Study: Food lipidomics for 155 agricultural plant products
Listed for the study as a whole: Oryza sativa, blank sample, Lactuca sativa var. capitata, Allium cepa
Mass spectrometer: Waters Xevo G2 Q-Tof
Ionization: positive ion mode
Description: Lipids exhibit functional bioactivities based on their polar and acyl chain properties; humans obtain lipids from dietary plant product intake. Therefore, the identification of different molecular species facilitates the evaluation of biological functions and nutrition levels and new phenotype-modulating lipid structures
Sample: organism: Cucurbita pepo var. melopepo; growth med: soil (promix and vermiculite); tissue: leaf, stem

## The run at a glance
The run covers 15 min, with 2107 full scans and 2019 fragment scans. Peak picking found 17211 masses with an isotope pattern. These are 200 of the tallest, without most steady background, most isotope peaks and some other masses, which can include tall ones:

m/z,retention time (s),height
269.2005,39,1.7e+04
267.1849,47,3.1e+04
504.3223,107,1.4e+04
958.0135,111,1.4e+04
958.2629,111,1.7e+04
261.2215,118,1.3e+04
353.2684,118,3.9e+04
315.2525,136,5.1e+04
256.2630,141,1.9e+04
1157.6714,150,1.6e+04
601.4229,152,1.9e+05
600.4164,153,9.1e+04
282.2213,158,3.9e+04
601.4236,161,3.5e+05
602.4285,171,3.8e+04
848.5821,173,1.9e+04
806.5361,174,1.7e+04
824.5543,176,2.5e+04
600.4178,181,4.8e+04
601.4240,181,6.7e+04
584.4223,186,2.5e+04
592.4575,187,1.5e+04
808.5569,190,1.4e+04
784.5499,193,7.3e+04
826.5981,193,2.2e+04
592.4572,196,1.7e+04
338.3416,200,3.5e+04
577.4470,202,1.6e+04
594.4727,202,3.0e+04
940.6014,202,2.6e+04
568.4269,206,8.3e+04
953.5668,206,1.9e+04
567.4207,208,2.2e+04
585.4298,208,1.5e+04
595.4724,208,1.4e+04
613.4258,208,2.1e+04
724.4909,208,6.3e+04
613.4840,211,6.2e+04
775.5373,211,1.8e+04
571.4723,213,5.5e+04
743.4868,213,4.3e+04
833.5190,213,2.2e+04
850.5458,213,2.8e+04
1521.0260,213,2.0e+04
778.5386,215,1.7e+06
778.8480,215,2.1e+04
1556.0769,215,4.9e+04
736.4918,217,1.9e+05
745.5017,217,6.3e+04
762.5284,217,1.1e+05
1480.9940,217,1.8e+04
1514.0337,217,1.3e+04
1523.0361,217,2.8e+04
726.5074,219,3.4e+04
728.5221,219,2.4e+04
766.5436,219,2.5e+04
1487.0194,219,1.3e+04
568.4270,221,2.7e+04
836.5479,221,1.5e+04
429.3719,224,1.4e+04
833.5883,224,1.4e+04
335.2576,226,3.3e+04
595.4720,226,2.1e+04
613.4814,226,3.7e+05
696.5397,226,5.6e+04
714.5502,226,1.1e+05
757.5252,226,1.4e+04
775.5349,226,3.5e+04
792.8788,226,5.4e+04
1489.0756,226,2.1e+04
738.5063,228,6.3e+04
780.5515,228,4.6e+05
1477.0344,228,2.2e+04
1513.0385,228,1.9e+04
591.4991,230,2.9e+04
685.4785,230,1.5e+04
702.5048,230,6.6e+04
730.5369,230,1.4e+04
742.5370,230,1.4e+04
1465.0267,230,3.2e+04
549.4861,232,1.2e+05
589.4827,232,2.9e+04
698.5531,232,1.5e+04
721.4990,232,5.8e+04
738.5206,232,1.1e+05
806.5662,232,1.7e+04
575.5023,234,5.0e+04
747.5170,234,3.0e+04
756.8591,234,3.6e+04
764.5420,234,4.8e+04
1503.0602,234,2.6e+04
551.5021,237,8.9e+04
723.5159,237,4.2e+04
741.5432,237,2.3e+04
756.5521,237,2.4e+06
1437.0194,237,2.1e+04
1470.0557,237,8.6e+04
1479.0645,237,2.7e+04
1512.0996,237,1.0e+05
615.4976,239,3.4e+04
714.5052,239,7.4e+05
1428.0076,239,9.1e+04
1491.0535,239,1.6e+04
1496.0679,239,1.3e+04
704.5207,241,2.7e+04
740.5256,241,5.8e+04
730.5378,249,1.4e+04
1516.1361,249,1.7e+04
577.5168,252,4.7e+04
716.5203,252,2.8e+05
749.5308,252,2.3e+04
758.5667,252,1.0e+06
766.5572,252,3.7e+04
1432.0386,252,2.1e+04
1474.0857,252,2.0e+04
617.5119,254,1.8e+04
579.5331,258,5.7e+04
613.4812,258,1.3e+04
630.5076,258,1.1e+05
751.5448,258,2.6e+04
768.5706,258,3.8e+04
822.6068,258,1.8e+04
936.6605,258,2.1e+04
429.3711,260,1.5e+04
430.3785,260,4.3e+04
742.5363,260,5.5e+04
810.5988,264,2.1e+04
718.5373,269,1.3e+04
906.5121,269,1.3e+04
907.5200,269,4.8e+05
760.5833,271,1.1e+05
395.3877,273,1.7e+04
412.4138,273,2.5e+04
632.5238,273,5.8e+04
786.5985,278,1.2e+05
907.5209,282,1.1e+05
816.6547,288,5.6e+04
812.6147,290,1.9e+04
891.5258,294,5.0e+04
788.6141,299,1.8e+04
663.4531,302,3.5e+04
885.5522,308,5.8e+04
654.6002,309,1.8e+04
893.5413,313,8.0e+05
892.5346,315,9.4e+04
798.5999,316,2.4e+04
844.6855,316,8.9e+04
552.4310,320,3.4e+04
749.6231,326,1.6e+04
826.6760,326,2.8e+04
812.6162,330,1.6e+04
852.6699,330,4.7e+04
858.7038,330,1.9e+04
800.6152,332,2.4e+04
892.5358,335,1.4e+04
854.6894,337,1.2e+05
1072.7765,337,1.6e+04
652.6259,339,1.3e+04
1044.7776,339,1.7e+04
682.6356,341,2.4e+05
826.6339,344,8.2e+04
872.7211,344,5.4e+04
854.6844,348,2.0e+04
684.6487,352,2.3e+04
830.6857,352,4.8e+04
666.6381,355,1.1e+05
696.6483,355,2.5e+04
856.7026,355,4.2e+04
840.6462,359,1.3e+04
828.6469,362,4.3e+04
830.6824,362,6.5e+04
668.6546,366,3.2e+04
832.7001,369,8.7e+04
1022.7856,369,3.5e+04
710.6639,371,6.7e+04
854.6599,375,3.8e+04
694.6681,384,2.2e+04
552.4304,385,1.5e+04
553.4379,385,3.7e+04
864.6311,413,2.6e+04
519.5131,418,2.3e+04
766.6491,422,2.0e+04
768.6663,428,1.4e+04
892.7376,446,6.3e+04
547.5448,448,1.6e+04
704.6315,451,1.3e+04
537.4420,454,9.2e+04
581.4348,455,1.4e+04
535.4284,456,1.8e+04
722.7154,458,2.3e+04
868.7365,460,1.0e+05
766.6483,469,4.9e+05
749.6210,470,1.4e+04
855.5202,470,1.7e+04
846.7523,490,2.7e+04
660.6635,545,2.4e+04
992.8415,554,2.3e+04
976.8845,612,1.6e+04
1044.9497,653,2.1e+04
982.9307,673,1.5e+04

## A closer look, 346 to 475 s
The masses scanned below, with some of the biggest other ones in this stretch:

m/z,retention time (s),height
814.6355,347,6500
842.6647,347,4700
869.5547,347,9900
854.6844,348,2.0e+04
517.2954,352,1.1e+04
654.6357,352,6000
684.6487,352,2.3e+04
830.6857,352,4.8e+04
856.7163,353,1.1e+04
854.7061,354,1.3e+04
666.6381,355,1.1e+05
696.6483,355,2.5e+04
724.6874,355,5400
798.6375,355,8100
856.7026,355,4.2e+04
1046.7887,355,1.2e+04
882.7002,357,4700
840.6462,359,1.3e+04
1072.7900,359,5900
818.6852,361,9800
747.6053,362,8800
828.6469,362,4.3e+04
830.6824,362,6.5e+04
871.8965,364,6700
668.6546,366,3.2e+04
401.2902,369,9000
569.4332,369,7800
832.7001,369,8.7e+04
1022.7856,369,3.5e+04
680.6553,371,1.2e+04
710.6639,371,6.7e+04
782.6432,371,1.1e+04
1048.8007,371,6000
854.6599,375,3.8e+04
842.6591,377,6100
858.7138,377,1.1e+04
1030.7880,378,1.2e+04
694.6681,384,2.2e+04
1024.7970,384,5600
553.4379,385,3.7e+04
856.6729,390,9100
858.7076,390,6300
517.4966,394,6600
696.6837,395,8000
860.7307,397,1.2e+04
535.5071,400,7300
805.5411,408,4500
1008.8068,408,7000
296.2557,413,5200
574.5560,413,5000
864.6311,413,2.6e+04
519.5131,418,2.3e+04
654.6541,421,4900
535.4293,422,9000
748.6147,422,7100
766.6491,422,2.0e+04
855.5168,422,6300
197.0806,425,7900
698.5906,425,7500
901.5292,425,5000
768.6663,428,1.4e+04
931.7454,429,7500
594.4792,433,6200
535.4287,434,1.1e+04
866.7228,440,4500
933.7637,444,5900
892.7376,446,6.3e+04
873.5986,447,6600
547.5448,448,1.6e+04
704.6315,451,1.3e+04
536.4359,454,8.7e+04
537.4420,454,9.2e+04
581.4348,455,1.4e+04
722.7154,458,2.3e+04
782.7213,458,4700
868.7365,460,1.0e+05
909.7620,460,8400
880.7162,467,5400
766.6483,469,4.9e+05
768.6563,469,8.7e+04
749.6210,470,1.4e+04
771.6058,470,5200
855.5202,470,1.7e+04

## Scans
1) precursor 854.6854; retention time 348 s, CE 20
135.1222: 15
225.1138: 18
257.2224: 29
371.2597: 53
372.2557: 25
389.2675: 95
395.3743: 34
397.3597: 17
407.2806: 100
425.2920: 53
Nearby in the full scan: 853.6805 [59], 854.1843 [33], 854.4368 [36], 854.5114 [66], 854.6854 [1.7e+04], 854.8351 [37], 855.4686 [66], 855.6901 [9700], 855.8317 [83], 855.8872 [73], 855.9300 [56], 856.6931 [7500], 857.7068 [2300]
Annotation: Best ion formula, uncertain: C53H92NO7+.
Peak assignments:
- 225.1138: C12H17O4+
- 371.2597: C24H35O3+
- 372.2557: C23H34NO3+
- 389.2675: C24H37O4+
- 407.2806: C24H39O5+
- 425.2920: C24H41O6+

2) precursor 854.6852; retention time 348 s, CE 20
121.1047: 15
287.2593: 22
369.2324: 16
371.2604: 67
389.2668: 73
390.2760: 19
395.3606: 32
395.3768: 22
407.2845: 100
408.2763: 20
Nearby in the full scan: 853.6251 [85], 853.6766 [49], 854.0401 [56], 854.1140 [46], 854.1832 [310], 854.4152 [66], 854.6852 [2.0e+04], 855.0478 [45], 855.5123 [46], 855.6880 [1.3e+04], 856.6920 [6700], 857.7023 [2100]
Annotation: Best ion formula, uncertain: C53H92NO7+.
Peak assignments:
- 287.2593: C17H35O3+
- 371.2604: C24H35O3+
- 389.2668: C24H37O4+
- 408.2763: C23H38NO5+

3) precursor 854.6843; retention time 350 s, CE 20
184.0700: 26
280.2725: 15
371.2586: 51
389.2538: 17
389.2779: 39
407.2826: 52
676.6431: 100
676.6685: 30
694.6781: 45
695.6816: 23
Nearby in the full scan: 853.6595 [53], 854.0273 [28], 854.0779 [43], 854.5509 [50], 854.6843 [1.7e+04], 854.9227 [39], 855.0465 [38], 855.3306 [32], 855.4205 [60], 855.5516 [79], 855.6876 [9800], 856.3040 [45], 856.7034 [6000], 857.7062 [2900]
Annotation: Best ion formula, uncertain: C53H92NO7+. Class: Steroids and steroid derivatives. A better scan would help confirm this.
Peak assignments:
- 371.2586: C24H35O3+
- 389.2538: C20H37O7+
- 676.6431: C47H82NO+ (loss of C6H10O6)
- 676.6685: C48H86N+ (loss of C5H6O7)

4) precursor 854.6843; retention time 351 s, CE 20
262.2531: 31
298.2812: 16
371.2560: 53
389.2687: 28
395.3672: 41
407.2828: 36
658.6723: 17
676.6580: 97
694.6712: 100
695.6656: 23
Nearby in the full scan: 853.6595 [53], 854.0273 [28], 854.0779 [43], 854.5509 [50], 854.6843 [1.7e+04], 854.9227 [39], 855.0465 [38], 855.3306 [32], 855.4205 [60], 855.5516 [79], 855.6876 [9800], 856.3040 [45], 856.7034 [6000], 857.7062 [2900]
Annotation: Composition C53H92NO7+; not identified further. Class: Steroids and steroid derivatives. A better scan would help confirm this.
Peak assignments:
- 262.2531: C18H32N+
- 371.2560: C24H35O3+
- 389.2687: C24H37O4+
- 395.3672: C29H47+
- 676.6580: C44H86NO3+ (loss of C9H6O4)
- 695.6656: C48H87O2+ (loss of C5H5NO5)

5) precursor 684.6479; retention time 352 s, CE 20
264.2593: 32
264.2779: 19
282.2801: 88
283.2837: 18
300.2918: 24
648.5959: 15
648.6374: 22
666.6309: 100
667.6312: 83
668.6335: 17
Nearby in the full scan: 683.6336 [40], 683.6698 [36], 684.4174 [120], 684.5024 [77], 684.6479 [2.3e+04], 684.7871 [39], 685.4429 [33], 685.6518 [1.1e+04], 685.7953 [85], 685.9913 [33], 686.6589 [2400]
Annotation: Composition C42H86NO5+; not identified further.

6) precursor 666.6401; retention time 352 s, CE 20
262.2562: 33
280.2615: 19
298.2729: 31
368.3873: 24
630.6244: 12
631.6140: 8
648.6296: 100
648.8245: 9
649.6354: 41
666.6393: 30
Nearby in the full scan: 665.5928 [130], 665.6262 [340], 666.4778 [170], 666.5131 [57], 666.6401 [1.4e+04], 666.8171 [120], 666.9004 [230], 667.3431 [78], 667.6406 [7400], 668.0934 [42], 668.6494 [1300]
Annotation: A weak lead: Cer 42:1;O3, C42H83NO4, [M+H]+.
Peak assignments:
- 280.2615: C18H34NO+
- 298.2729: C18H36NO2+
- 368.3873: C24H50NO+
- 630.6244: C42H80NO2+ (loss of 2 H2O)
- 648.6296: C42H82NO3+ (loss of H2O)
- 666.6393: precursor

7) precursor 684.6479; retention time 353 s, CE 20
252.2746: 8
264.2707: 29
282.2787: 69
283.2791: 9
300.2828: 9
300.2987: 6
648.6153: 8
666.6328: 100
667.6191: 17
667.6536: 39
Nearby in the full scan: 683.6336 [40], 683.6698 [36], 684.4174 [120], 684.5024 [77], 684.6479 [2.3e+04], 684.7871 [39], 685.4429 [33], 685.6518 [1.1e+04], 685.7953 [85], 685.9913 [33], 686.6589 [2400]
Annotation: Likely formula C42H85NO5 ([M+H]+, ion C42H86NO5+). Class: Sphingolipids.
Peak assignments:
- 264.2707: C18H34N+
- 282.2787: C18H36NO+
- 666.6328: C42H84NO4+ (loss of H2O)
- 667.6191: C42H83O5+ (loss of NH3)

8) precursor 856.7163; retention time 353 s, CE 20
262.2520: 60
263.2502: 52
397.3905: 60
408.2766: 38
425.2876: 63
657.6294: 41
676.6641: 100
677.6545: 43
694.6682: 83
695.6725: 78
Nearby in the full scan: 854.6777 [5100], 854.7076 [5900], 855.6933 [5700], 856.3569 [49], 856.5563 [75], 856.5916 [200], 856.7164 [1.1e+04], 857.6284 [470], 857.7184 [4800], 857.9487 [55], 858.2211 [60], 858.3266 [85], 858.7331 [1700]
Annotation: Precursor loses C6H10O5 to 694.6682.

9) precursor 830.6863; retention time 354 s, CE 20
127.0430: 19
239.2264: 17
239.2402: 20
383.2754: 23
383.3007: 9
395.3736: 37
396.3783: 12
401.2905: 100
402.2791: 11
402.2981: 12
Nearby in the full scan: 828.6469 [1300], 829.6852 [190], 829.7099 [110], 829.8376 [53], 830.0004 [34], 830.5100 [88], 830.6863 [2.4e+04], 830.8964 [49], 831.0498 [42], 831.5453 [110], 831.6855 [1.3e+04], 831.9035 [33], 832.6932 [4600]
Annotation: Composition C51H92NO7+; not identified further. Class: Steroids and steroid derivatives. A better scan would help confirm this.
Peak assignments:
- 401.2905: C22H41O6+
- 402.2791: C28H36NO+
- 402.2981: C25H40NO3+

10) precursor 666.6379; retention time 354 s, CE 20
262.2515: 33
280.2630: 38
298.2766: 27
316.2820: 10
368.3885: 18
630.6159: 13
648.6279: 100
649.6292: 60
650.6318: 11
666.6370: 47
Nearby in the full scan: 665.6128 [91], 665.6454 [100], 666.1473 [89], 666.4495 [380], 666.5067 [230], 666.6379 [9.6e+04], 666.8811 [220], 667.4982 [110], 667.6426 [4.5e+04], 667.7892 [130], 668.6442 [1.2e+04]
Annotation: A weak lead: Cer 42:1;O3, C42H83NO4, [M+H]+.
Peak assignments:
- 262.2515: C18H32N+
- 280.2630: C18H34NO+
- 298.2766: C18H36NO2+
- 316.2820: C18H38NO3+
- 368.3885: C24H50NO+
- 630.6159: C42H80NO2+ (loss of 2 H2O)
- 648.6279: C42H82NO3+ (loss of H2O)
- 666.6370: precursor

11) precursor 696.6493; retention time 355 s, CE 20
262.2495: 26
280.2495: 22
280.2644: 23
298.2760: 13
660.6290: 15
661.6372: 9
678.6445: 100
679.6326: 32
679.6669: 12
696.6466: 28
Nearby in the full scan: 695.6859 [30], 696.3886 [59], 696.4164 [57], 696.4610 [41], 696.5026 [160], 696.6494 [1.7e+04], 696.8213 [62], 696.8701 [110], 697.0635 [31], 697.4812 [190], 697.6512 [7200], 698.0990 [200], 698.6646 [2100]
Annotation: Likely the lipid Cer 43:1;O4 (C43H85NO5, [M+H]+).
Peak assignments:
- 280.2644: C18H34NO+
- 298.2760: C18H36NO2+
- 660.6290: C43H82NO3+ (loss of 2 H2O)
- 678.6445: C43H84NO4+ (loss of H2O)
- 696.6466: precursor

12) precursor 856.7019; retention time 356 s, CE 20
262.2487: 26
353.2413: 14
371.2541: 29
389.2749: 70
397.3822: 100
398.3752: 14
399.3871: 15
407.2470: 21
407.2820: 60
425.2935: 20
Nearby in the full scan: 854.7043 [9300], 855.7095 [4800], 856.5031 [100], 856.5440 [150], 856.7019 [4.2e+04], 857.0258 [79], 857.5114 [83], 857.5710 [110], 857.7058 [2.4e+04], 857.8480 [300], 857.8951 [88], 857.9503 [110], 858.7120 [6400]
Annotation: Composition C53H94NO7+; not identified further. Class: Steroids and steroid derivatives. A better scan would help confirm this.
Peak assignments:
- 371.2541: C24H35O3+
- 397.3822: C29H49+

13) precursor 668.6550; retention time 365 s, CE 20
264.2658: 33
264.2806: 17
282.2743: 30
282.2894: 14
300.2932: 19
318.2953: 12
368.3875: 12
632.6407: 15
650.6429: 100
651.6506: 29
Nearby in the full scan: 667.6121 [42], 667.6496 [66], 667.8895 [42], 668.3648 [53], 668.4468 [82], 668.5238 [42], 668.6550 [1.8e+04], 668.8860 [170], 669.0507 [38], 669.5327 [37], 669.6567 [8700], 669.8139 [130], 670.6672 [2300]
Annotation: Likely the lipid Cer 42:0;O3 (C42H85NO4, [M+H]+).
Peak assignments:
- 264.2658: C18H34N+
- 368.3875: C24H50NO+
- 632.6407: C42H82NO2+ (loss of 2 H2O)
- 650.6429: C42H84NO3+ (loss of H2O)

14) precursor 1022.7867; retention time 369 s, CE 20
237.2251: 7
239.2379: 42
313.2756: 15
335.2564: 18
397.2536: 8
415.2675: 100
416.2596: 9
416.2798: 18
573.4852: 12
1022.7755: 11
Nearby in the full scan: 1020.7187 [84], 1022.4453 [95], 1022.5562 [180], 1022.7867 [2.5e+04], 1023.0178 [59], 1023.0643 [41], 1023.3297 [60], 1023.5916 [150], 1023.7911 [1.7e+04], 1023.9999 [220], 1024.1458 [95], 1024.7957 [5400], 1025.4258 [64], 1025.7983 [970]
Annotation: Tentatively CCC=CCC=CCC=CCCCCCCCC(=O)OCC(COC1OC(C(=O)O)C(O)C(O)C1OC(=O)CCCCCCCCCCCCCCC)OC(=O)CCCCCCCCCCCCCCC or a related isomer (C59H104O12, [M+NH4]+). Class: Organooxygen compounds.
Peak assignments:
- 239.2379: C16H31O+
- 313.2756: C19H37O3+
- 335.2564: C21H35O3+
- 397.2536: C29H33O+
- 416.2798: C25H38NO4+
- 573.4852: C37H65O4+
- 1022.7755: precursor

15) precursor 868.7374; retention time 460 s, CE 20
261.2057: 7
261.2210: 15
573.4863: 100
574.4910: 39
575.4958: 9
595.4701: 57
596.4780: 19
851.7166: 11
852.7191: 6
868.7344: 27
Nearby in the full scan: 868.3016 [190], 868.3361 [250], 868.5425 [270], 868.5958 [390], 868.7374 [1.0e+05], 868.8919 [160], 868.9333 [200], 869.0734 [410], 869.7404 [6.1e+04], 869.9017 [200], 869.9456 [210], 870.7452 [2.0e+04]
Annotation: triacylglycerol; TG 52:6; C55H94O6; [M+NH4]+.
Peak assignments:
- 261.2057: C14H29O4+
- 261.2210: C18H29O+
- 573.4863: C37H65O4+
- 595.4701: C39H63O4+
- 851.7166: C55H95O6+ (loss of NH3)
- 868.7344: precursor

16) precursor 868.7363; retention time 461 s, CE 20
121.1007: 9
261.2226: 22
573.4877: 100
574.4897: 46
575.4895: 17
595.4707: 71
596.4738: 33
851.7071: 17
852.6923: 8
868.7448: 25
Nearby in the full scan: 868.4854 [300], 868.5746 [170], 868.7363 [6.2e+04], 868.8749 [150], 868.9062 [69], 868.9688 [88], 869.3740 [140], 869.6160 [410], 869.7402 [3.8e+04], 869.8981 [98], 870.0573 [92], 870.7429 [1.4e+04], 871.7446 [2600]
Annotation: Composition C55H98NO6+; not identified further. Class: Glycerolipids.
Peak assignments:
- 261.2226: C18H29O+
- 573.4877: C37H65O4+
- 595.4707: C39H63O4+
- 851.7071: C55H95O6+ (loss of NH3)
- 868.7448: precursor

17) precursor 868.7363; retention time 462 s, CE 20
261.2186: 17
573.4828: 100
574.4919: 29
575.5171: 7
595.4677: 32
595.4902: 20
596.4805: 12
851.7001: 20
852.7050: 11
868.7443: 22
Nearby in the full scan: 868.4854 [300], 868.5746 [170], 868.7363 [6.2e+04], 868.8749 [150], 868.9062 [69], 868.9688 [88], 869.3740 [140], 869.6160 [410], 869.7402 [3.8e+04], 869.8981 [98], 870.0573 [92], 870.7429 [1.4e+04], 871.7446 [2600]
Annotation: Composition C55H98NO6+; not identified further. Class: Glycerolipids.
Peak assignments:
- 261.2186: C18H29O+
- 573.4828: C37H65O4+
- 575.5171: C41H67O+
- 595.4677: C39H63O4+
- 595.4902: C36H67O6+
- 852.7050: C54H94NO6+ (loss of CH4)
- 868.7443: precursor

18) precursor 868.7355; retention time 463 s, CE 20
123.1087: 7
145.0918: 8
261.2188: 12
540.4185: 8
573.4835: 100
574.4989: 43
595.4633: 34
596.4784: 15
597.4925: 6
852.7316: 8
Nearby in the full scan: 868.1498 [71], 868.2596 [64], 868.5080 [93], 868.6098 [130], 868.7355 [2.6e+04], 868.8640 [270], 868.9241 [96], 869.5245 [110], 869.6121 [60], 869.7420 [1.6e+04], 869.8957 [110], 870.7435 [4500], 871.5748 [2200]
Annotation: Composition C55H98NO6+; not identified further. Class: Glycerolipids.
Peak assignments:
- 261.2188: C18H29O+
- 573.4835: C37H65O4+
- 574.4989: C33H68NO6+
- 597.4925: C39H65O4+

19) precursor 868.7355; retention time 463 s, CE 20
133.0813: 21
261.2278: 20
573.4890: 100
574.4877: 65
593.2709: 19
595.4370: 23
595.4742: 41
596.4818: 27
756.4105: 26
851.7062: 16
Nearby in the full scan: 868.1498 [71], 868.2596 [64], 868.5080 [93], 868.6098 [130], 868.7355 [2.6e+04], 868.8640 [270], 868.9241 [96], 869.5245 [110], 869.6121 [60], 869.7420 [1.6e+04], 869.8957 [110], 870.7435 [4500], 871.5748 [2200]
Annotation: Composition C55H98NO6+; not identified further. Class: Glycerolipids.
Peak assignments:
- 573.4890: C37H65O4+
- 574.4877: C36H64NO4+
- 595.4742: C39H63O4+
- 851.7062: C55H95O6+ (loss of NH3)

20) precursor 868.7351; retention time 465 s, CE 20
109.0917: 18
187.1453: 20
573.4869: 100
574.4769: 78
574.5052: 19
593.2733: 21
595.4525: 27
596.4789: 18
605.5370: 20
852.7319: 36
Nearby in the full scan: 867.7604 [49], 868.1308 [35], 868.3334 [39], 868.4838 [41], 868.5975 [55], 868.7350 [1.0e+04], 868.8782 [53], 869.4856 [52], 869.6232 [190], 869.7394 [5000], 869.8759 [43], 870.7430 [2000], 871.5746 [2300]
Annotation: Best ion formula, uncertain: C55H98NO6+. Class: Glycerolipids.
Peak assignments:
- 573.4869: C37H65O4+
- 574.4769: C36H64NO4+
- 574.5052: C33H68NO6+

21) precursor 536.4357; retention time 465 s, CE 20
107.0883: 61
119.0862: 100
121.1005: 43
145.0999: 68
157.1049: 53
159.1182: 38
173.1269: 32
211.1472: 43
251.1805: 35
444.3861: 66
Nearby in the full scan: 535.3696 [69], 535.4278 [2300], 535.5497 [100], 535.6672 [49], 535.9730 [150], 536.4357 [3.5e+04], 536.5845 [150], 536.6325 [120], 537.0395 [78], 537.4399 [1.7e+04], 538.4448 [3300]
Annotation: No confident match or formula.

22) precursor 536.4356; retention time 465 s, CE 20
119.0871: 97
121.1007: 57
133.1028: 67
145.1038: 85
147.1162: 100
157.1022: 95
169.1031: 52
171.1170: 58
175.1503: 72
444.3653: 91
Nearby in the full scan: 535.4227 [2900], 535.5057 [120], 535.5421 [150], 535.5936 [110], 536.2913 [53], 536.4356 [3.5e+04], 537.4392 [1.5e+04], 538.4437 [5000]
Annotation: Unknown.

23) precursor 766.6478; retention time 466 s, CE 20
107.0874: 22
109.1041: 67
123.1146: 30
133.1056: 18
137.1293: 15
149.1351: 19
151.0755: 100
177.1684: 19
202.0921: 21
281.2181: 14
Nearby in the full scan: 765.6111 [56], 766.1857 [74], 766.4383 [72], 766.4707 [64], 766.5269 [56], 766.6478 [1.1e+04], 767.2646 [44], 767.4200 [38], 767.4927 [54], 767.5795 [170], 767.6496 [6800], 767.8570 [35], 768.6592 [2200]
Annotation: Best ion formula, uncertain: C53H84NO2+. A better scan would help confirm this. Much of the strong signal is not assigned to this ion.

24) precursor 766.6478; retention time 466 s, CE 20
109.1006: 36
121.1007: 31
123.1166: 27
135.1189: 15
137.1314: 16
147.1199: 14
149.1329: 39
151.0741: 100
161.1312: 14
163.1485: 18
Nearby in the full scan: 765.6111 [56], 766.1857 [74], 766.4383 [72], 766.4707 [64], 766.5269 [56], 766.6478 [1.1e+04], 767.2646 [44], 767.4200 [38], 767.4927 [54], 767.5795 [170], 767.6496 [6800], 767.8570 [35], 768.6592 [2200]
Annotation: Likely formula C53H80O2 ([M+NH4]+, ion C53H84NO2+).
Candidates for C53H80O2 [M+NH4]+, with the chance of each:
- Plastoquinone, CC(C)=CCCC(C)=CCCC(C)=CCCC(C)=CCCC(C)=CCCC(C)=CCCC(C)=CCCC(C)=CCCC(C)=CCC1=CC(=O)C(C)=C(C)C1=O (0.46)
- CC(C)=CCCC(C)=CCCC(C)=CCCC(C)=CCCC(C)=CCCC=C(C)CCC(C)=CCCC(C)=CCCC(C)=CCC1=CC(=O)C(C)=C(C)C1=O (0.04)
- something else (0.50)
Peak assignments:
- 109.1006: C8H13+
- 123.1166: C9H15+
- 137.1314: C10H17+
- 149.1329: C11H17+
- 151.0741: C9H11O2+
- 161.1312: C12H17+
- 163.1485: C12H19+

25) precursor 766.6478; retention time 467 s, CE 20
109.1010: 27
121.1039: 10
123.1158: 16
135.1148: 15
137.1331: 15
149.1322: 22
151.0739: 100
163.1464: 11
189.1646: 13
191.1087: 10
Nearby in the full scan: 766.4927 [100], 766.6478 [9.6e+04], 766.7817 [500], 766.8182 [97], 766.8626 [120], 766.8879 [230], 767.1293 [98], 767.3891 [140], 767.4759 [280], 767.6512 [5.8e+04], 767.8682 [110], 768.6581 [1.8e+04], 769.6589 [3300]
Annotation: Likely formula C53H80O2 ([M+NH4]+, ion C53H84NO2+). A better scan would help confirm this.
Candidates for C53H80O2 [M+NH4]+, with the chance of each:
- Plastoquinone, CC(C)=CCCC(C)=CCCC(C)=CCCC(C)=CCCC(C)=CCCC(C)=CCCC(C)=CCCC(C)=CCCC(C)=CCC1=CC(=O)C(C)=C(C)C1=O (0.33)
- CC(C)=CCCC(C)=CCCC(C)=CCCC(C)=CCCC(C)=CCCC=C(C)CCC(C)=CCCC(C)=CCCC(C)=CCC1=CC(=O)C(C)=C(C)C1=O (0.03)
- something else (0.64)
Peak assignments:
- 109.1010: C8H13+
- 123.1158: C9H15+
- 137.1331: C10H17+
- 149.1322: C11H17+
- 151.0739: C9H11O2+
- 163.1464: C12H19+
- 189.1646: C14H21+
- 191.1087: C12H15O2+

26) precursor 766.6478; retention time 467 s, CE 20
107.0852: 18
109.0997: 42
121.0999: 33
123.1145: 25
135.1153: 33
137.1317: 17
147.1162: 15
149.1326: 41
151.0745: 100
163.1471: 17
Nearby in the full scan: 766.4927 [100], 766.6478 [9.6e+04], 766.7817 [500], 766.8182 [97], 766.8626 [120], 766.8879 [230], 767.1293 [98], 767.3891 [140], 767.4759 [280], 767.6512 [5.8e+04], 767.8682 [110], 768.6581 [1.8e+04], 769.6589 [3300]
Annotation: Likely formula C53H80O2 ([M+NH4]+, ion C53H84NO2+).
Candidates for C53H80O2 [M+NH4]+, with the chance of each:
- Plastoquinone, CC(C)=CCCC(C)=CCCC(C)=CCCC(C)=CCCC(C)=CCCC(C)=CCCC(C)=CCCC(C)=CCCC(C)=CCC1=CC(=O)C(C)=C(C)C1=O (0.46)
- CC(C)=CCCC(C)=CCCC(C)=CCCC(C)=CCCC(C)=CCCC=C(C)CCC(C)=CCCC(C)=CCCC(C)=CCC1=CC(=O)C(C)=C(C)C1=O (0.04)
- something else (0.50)
Peak assignments:
- 107.0852: C8H11+
- 109.0997: C8H13+
- 135.1153: C10H15+
- 137.1317: C10H17+
- 147.1162: C11H15+
- 149.1326: C11H17+
- 151.0745: C9H11O2+
- 163.1471: C12H19+

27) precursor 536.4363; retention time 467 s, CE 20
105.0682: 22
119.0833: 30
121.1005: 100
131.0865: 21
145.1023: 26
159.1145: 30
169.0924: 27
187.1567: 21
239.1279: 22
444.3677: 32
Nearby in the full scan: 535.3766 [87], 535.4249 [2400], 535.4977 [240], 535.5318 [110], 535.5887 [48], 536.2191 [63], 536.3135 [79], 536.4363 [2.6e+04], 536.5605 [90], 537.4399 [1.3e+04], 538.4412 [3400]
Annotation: No annotation.

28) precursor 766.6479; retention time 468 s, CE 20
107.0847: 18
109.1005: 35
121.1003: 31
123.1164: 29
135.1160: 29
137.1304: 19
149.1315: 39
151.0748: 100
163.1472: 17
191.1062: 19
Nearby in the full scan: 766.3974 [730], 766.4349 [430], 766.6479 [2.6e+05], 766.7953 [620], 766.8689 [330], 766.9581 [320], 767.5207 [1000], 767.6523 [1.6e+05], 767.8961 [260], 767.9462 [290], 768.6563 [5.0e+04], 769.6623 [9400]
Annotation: Likely formula C53H80O2 ([M+NH4]+, ion C53H84NO2+).
Candidates for C53H80O2 [M+NH4]+, with the chance of each:
- Plastoquinone, CC(C)=CCCC(C)=CCCC(C)=CCCC(C)=CCCC(C)=CCCC(C)=CCCC(C)=CCCC(C)=CCCC(C)=CCC1=CC(=O)C(C)=C(C)C1=O (0.46)
- CC(C)=CCCC(C)=CCCC(C)=CCCC(C)=CCCC(C)=CCCC=C(C)CCC(C)=CCCC(C)=CCCC(C)=CCC1=CC(=O)C(C)=C(C)C1=O (0.04)
- something else (0.50)
Peak assignments:
- 107.0847: C8H11+
- 109.1005: C8H13+
- 123.1164: C9H15+
- 135.1160: C10H15+
- 149.1315: C11H17+
- 151.0748: C9H11O2+
- 163.1472: C12H19+
- 191.1062: C12H15O2+

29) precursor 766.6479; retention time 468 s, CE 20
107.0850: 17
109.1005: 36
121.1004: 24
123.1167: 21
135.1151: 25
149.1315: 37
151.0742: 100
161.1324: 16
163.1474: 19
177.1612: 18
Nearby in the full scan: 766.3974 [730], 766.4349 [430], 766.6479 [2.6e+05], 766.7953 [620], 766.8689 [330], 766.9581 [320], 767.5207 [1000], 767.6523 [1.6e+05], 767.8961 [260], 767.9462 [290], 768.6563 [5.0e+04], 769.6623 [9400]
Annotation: Likely formula C53H80O2 ([M+NH4]+, ion C53H84NO2+).
Candidates for C53H80O2 [M+NH4]+, with the chance of each:
- Plastoquinone, CC(C)=CCCC(C)=CCCC(C)=CCCC(C)=CCCC(C)=CCCC(C)=CCCC(C)=CCCC(C)=CCCC(C)=CCC1=CC(=O)C(C)=C(C)C1=O (0.46)
- CC(C)=CCCC(C)=CCCC(C)=CCCC(C)=CCCC(C)=CCCC=C(C)CCC(C)=CCCC(C)=CCCC(C)=CCC1=CC(=O)C(C)=C(C)C1=O (0.04)
- something else (0.50)
Peak assignments:
- 107.0850: C8H11+
- 109.1005: C8H13+
- 123.1167: C9H15+
- 135.1151: C10H15+
- 149.1315: C11H17+
- 151.0742: C9H11O2+
- 161.1324: C12H17+
- 163.1474: C12H19+

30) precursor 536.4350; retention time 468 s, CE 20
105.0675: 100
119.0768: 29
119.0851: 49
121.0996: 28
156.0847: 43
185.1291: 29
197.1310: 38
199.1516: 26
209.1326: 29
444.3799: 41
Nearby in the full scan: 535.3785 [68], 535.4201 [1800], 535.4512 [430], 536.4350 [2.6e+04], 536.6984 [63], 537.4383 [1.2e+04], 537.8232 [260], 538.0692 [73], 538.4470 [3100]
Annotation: Not annotated.

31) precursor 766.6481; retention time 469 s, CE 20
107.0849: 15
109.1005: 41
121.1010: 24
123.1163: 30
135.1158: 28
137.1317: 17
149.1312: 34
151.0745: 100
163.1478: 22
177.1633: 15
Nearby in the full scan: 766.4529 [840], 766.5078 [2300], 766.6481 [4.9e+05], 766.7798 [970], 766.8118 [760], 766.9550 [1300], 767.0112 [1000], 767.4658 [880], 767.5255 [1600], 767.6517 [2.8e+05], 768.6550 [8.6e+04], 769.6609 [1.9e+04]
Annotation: Tentatively Plastoquinone, CC(C)=CCCC(C)=CCCC(C)=CCCC(C)=CCCC(C)=CCCC(C)=CCCC(C)=CCCC(C)=CCCC(C)=CCC1=CC(=O)C(C)=C(C)C1=O or a related isomer (C53H80O2, [M+NH4]+). Class: Prenol lipids.
Candidates for C53H80O2 [M+NH4]+, with the chance of each:
- Plastoquinone, CC(C)=CCCC(C)=CCCC(C)=CCCC(C)=CCCC(C)=CCCC(C)=CCCC(C)=CCCC(C)=CCCC(C)=CCC1=CC(=O)C(C)=C(C)C1=O (0.38)
- CC(C)=CCCC(C)=CCCC(C)=CCCC(C)=CCCC(C)=CCCC=C(C)CCC(C)=CCCC(C)=CCCC(C)=CCC1=CC(=O)C(C)=C(C)C1=O (0.07)
- CC(C)=CCCC(C)=CCCC(C)=CCCC(C)=CCCC(C)=CCCC(C)=CCCC(C)=CCCC(C)=CCCC(C)=CCCC1=CC(=O)C=C(C)C1=O (0.04)
- something else (0.51)
Peak assignments:
- 107.0849: C8H11+
- 109.1005: C8H13+
- 123.1163: C9H15+
- 135.1158: C10H15+
- 137.1317: C10H17+
- 149.1312: C11H17+
- 151.0745: C9H11O2+
- 163.1478: C12H19+
- 177.1633: C13H21+

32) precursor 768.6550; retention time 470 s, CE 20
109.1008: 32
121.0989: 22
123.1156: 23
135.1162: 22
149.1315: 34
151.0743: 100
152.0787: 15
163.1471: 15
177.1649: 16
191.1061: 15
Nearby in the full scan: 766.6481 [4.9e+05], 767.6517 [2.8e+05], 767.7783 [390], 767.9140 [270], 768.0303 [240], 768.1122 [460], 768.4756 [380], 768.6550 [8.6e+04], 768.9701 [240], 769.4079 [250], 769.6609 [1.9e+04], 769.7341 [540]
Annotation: Likely formula C53H82O2 ([M+NH4]+, ion C53H86NO2+). Class: Prenol lipids. A better scan would help confirm this.
Candidates for C53H82O2 [M+NH4]+, with the chance of each:
- plastochromanol 8, CC(C)=CCCC(C)=CCCC(C)=CCCC(C)=CCCC(C)=CCCC(C)=CCCC(C)=CCCC(C)=CCCC1(C)CCc2cc(O)c(C)c(C)c2O1 (0.23)
- plastoquinol-9, CC(C)=CCCC(C)=CCCC(C)=CCCC(C)=CCCC(C)=CCCC(C)=CCCC(C)=CCCC(C)=CCCC(C)=CCc1cc(O)c(C)c(C)c1O (0.10)
- something else (0.67)
Peak assignments:
- 109.1008: C8H13+
- 123.1156: C9H15+
- 135.1162: C10H15+
- 149.1315: C11H17+
- 151.0743: C9H11O2+
- 163.1471: C12H19+
- 177.1649: C13H21+
- 191.1061: C12H15O2+

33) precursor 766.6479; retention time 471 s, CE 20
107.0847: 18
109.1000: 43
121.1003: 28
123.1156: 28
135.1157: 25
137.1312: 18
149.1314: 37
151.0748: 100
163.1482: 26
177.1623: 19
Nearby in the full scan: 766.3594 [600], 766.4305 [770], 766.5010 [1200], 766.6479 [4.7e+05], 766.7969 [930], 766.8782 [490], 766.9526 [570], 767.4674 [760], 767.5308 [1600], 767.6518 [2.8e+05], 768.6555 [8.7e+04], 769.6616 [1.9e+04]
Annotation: Likely formula C53H80O2 ([M+NH4]+, ion C53H84NO2+).
Candidates for C53H80O2 [M+NH4]+, with the chance of each:
- Plastoquinone, CC(C)=CCCC(C)=CCCC(C)=CCCC(C)=CCCC(C)=CCCC(C)=CCCC(C)=CCCC(C)=CCCC(C)=CCC1=CC(=O)C(C)=C(C)C1=O (0.46)
- CC(C)=CCCC(C)=CCCC(C)=CCCC(C)=CCCC(C)=CCCC=C(C)CCC(C)=CCCC(C)=CCCC(C)=CCC1=CC(=O)C(C)=C(C)C1=O (0.04)
- something else (0.50)
Peak assignments:
- 107.0847: C8H11+
- 109.1000: C8H13+
- 123.1156: C9H15+
- 135.1157: C10H15+
- 137.1312: C10H17+
- 149.1314: C11H17+
- 151.0748: C9H11O2+
- 163.1482: C12H19+
- 177.1623: C13H21+

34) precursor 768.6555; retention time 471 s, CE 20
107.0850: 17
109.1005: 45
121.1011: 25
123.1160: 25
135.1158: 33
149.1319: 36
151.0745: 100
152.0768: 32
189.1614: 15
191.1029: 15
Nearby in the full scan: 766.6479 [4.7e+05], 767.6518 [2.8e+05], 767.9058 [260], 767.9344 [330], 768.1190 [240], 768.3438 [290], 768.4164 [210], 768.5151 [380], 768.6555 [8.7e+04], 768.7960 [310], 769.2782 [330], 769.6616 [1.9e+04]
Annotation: Likely formula C53H82O2 ([M+NH4]+, ion C53H86NO2+). Class: Prenol lipids. A better scan would help confirm this.
Candidates for C53H82O2 [M+NH4]+, with the chance of each:
- plastochromanol 8, CC(C)=CCCC(C)=CCCC(C)=CCCC(C)=CCCC(C)=CCCC(C)=CCCC(C)=CCCC(C)=CCCC1(C)CCc2cc(O)c(C)c(C)c2O1 (0.23)
- plastoquinol-9, CC(C)=CCCC(C)=CCCC(C)=CCCC(C)=CCCC(C)=CCCC(C)=CCCC(C)=CCCC(C)=CCCC(C)=CCc1cc(O)c(C)c(C)c1O (0.10)
- something else (0.67)
Peak assignments:
- 107.0850: C8H11+
- 109.1005: C8H13+
- 123.1160: C9H15+
- 135.1158: C10H15+
- 149.1319: C11H17+
- 151.0745: C9H11O2+

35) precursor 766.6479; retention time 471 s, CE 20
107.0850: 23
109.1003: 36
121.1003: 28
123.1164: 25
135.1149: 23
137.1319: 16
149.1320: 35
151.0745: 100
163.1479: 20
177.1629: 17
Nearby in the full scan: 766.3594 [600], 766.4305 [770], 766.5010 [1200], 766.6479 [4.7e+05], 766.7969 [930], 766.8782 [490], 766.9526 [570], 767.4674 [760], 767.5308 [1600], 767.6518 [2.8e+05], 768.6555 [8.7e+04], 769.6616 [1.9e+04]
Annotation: Likely formula C53H80O2 ([M+NH4]+, ion C53H84NO2+).
Candidates for C53H80O2 [M+NH4]+, with the chance of each:
- Plastoquinone, CC(C)=CCCC(C)=CCCC(C)=CCCC(C)=CCCC(C)=CCCC(C)=CCCC(C)=CCCC(C)=CCCC(C)=CCC1=CC(=O)C(C)=C(C)C1=O (0.46)
- CC(C)=CCCC(C)=CCCC(C)=CCCC(C)=CCCC(C)=CCCC=C(C)CCC(C)=CCCC(C)=CCCC(C)=CCC1=CC(=O)C(C)=C(C)C1=O (0.04)
- something else (0.50)
Peak assignments:
- 107.0850: C8H11+
- 109.1003: C8H13+
- 123.1164: C9H15+
- 137.1319: C10H17+
- 149.1320: C11H17+
- 151.0745: C9H11O2+
- 163.1479: C12H19+
- 177.1629: C13H21+

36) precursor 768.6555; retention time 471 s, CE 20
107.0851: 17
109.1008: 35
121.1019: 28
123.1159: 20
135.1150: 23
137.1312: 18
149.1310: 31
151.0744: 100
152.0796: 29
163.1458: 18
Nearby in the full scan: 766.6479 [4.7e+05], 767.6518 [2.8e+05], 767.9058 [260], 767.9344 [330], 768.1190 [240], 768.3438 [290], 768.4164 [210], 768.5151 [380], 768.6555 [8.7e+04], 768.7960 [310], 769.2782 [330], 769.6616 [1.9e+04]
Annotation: Likely formula C53H82O2 ([M+NH4]+, ion C53H86NO2+). Class: Prenol lipids. A better scan would help confirm this.
Candidates for C53H82O2 [M+NH4]+, with the chance of each:
- plastochromanol 8, CC(C)=CCCC(C)=CCCC(C)=CCCC(C)=CCCC(C)=CCCC(C)=CCCC(C)=CCCC(C)=CCCC1(C)CCc2cc(O)c(C)c(C)c2O1 (0.23)
- plastoquinol-9, CC(C)=CCCC(C)=CCCC(C)=CCCC(C)=CCCC(C)=CCCC(C)=CCCC(C)=CCCC(C)=CCCC(C)=CCc1cc(O)c(C)c(C)c1O (0.10)
- something else (0.67)
Peak assignments:
- 107.0851: C8H11+
- 109.1008: C8H13+
- 123.1159: C9H15+
- 137.1312: C10H17+
- 149.1310: C11H17+
- 151.0744: C9H11O2+

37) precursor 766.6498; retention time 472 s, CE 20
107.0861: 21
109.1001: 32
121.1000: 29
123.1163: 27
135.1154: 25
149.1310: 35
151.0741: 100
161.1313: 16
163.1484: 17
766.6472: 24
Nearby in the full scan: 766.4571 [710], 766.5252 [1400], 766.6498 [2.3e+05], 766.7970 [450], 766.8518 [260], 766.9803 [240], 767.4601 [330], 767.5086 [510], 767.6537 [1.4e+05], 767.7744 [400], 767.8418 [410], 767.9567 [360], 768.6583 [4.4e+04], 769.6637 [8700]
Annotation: Likely formula C53H80O2 ([M+NH4]+, ion C53H84NO2+).
Candidates for C53H80O2 [M+NH4]+, with the chance of each:
- Plastoquinone, CC(C)=CCCC(C)=CCCC(C)=CCCC(C)=CCCC(C)=CCCC(C)=CCCC(C)=CCCC(C)=CCCC(C)=CCC1=CC(=O)C(C)=C(C)C1=O (0.46)
- CC(C)=CCCC(C)=CCCC(C)=CCCC(C)=CCCC(C)=CCCC=C(C)CCC(C)=CCCC(C)=CCCC(C)=CCC1=CC(=O)C(C)=C(C)C1=O (0.04)
- something else (0.50)
Peak assignments:
- 107.0861: C8H11+
- 109.1001: C8H13+
- 123.1163: C9H15+
- 135.1154: C10H15+
- 149.1310: C11H17+
- 151.0741: C9H11O2+
- 161.1313: C12H17+
- 163.1484: C12H19+
- 766.6472: precursor

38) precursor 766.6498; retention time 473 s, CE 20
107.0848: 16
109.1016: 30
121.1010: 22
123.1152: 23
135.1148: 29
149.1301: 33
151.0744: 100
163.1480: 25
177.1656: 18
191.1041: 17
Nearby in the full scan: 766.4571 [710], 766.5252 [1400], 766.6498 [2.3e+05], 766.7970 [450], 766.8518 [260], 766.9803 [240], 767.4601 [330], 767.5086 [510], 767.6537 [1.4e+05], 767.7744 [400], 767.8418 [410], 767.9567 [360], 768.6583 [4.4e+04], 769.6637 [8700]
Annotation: Likely formula C53H80O2 ([M+NH4]+, ion C53H84NO2+).
Candidates for C53H80O2 [M+NH4]+, with the chance of each:
- Plastoquinone, CC(C)=CCCC(C)=CCCC(C)=CCCC(C)=CCCC(C)=CCCC(C)=CCCC(C)=CCCC(C)=CCCC(C)=CCC1=CC(=O)C(C)=C(C)C1=O (0.46)
- CC(C)=CCCC(C)=CCCC(C)=CCCC(C)=CCCC(C)=CCCC=C(C)CCC(C)=CCCC(C)=CCCC(C)=CCC1=CC(=O)C(C)=C(C)C1=O (0.04)
- something else (0.50)
Peak assignments:
- 107.0848: C8H11+
- 109.1016: C8H13+
- 123.1152: C9H15+
- 151.0744: C9H11O2+
- 163.1480: C12H19+
- 177.1656: C13H21+

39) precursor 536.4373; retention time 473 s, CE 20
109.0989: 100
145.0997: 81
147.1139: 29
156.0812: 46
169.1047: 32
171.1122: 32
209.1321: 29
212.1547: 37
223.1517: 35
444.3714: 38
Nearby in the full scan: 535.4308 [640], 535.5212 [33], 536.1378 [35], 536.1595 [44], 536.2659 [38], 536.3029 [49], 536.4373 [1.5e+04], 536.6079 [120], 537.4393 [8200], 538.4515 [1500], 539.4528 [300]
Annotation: Fragments with one fitting formula: 156.0812 C11H10N+.

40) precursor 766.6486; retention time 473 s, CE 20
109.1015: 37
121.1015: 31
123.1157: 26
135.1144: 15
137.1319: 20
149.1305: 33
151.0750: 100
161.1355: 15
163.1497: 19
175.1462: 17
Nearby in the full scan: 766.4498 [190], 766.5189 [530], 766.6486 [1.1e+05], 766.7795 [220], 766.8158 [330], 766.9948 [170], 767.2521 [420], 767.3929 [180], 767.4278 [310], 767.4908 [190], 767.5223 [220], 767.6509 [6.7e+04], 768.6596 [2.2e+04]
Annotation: Likely formula C53H80O2 ([M+NH4]+, ion C53H84NO2+).
Candidates for C53H80O2 [M+NH4]+, with the chance of each:
- Plastoquinone, CC(C)=CCCC(C)=CCCC(C)=CCCC(C)=CCCC(C)=CCCC(C)=CCCC(C)=CCCC(C)=CCCC(C)=CCC1=CC(=O)C(C)=C(C)C1=O (0.46)
- CC(C)=CCCC(C)=CCCC(C)=CCCC(C)=CCCC(C)=CCCC=C(C)CCC(C)=CCCC(C)=CCCC(C)=CCC1=CC(=O)C(C)=C(C)C1=O (0.04)
- something else (0.50)
Peak assignments:
- 109.1015: C8H13+
- 123.1157: C9H15+
- 137.1319: C10H17+
- 151.0750: C9H11O2+
- 163.1497: C12H19+
- 175.1462: C13H19+

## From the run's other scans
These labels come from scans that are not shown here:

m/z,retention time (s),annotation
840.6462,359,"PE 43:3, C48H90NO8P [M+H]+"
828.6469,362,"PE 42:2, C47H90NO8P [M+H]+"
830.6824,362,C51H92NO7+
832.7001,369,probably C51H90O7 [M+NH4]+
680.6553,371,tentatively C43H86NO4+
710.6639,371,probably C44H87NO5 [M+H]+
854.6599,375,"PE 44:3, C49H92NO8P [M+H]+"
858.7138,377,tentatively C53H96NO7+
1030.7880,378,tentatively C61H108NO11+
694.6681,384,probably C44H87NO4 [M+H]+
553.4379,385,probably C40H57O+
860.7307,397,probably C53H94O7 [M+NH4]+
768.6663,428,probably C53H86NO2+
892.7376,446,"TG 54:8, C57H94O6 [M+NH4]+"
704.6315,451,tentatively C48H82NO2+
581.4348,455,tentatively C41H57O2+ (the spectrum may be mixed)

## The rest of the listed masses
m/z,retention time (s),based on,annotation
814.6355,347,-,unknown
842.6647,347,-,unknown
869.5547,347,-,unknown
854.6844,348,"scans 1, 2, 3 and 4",tentatively C53H92NO7+
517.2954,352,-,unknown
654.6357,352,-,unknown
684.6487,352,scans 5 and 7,probably C42H85NO5 [M+H]+
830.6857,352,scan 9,probably C51H92NO7+
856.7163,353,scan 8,unknown
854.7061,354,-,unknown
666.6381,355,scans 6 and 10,"tentatively Cer 42:1;O3, C42H83NO4 [M+H]+"
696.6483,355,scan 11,"likely Cer 43:1;O4, C43H85NO5 [M+H]+"
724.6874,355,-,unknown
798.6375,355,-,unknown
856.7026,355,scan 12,probably C53H94NO7+
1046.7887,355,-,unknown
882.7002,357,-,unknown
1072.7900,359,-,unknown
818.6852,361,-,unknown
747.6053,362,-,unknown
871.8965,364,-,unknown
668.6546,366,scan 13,"likely Cer 42:0;O3, C42H85NO4 [M+H]+"
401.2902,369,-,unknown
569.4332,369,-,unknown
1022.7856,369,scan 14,"tentatively CCC=CCC=CCC=CCCCCCCCC(=O)OCC(COC1OC(C(=O)O)C(O)C(O)C1OC(=O)CCCCCCCCCCCCCCC)OC(=O)CCCCCCCCCCCCCCC or an isomer, C59H104O12 [M+NH4]+"
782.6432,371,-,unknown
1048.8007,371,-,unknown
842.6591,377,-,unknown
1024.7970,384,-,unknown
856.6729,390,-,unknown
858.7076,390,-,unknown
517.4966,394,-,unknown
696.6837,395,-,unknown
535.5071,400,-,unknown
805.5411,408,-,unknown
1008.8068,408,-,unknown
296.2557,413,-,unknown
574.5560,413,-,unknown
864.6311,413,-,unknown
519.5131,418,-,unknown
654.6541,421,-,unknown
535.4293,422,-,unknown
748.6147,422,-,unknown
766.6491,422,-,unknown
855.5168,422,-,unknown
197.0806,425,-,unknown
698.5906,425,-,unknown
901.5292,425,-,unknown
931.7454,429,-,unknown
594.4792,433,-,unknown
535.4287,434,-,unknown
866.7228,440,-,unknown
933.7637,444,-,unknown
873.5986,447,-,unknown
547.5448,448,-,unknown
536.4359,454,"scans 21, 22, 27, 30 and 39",unknown
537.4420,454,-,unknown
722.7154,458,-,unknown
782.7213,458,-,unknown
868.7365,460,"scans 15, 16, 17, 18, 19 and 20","TG 52:6, C55H94O6 [M+NH4]+"
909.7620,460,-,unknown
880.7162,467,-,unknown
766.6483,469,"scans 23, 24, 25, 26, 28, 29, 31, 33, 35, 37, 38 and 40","tentatively Plastoquinone or an isomer, C53H80O2 [M+NH4]+"
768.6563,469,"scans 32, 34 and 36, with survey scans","probably an isotope peak of 766.6483, and not the ion that its scan alone suggests"
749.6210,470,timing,probably [M+H]+ of the molecule that gives 766.6483 (tentatively Plastoquinone or an isomer)
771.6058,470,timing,probably [M+Na]+ of the molecule that gives 766.6483 (tentatively Plastoquinone or an isomer)
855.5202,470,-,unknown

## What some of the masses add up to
- At 469 s, 3 masses probably come from one molecule, tentatively Plastoquinone or an isomer (C53H80O2): 766.6483 [M+NH4]+, 749.6210 [M+H]+ and 771.6058 [M+Na]+.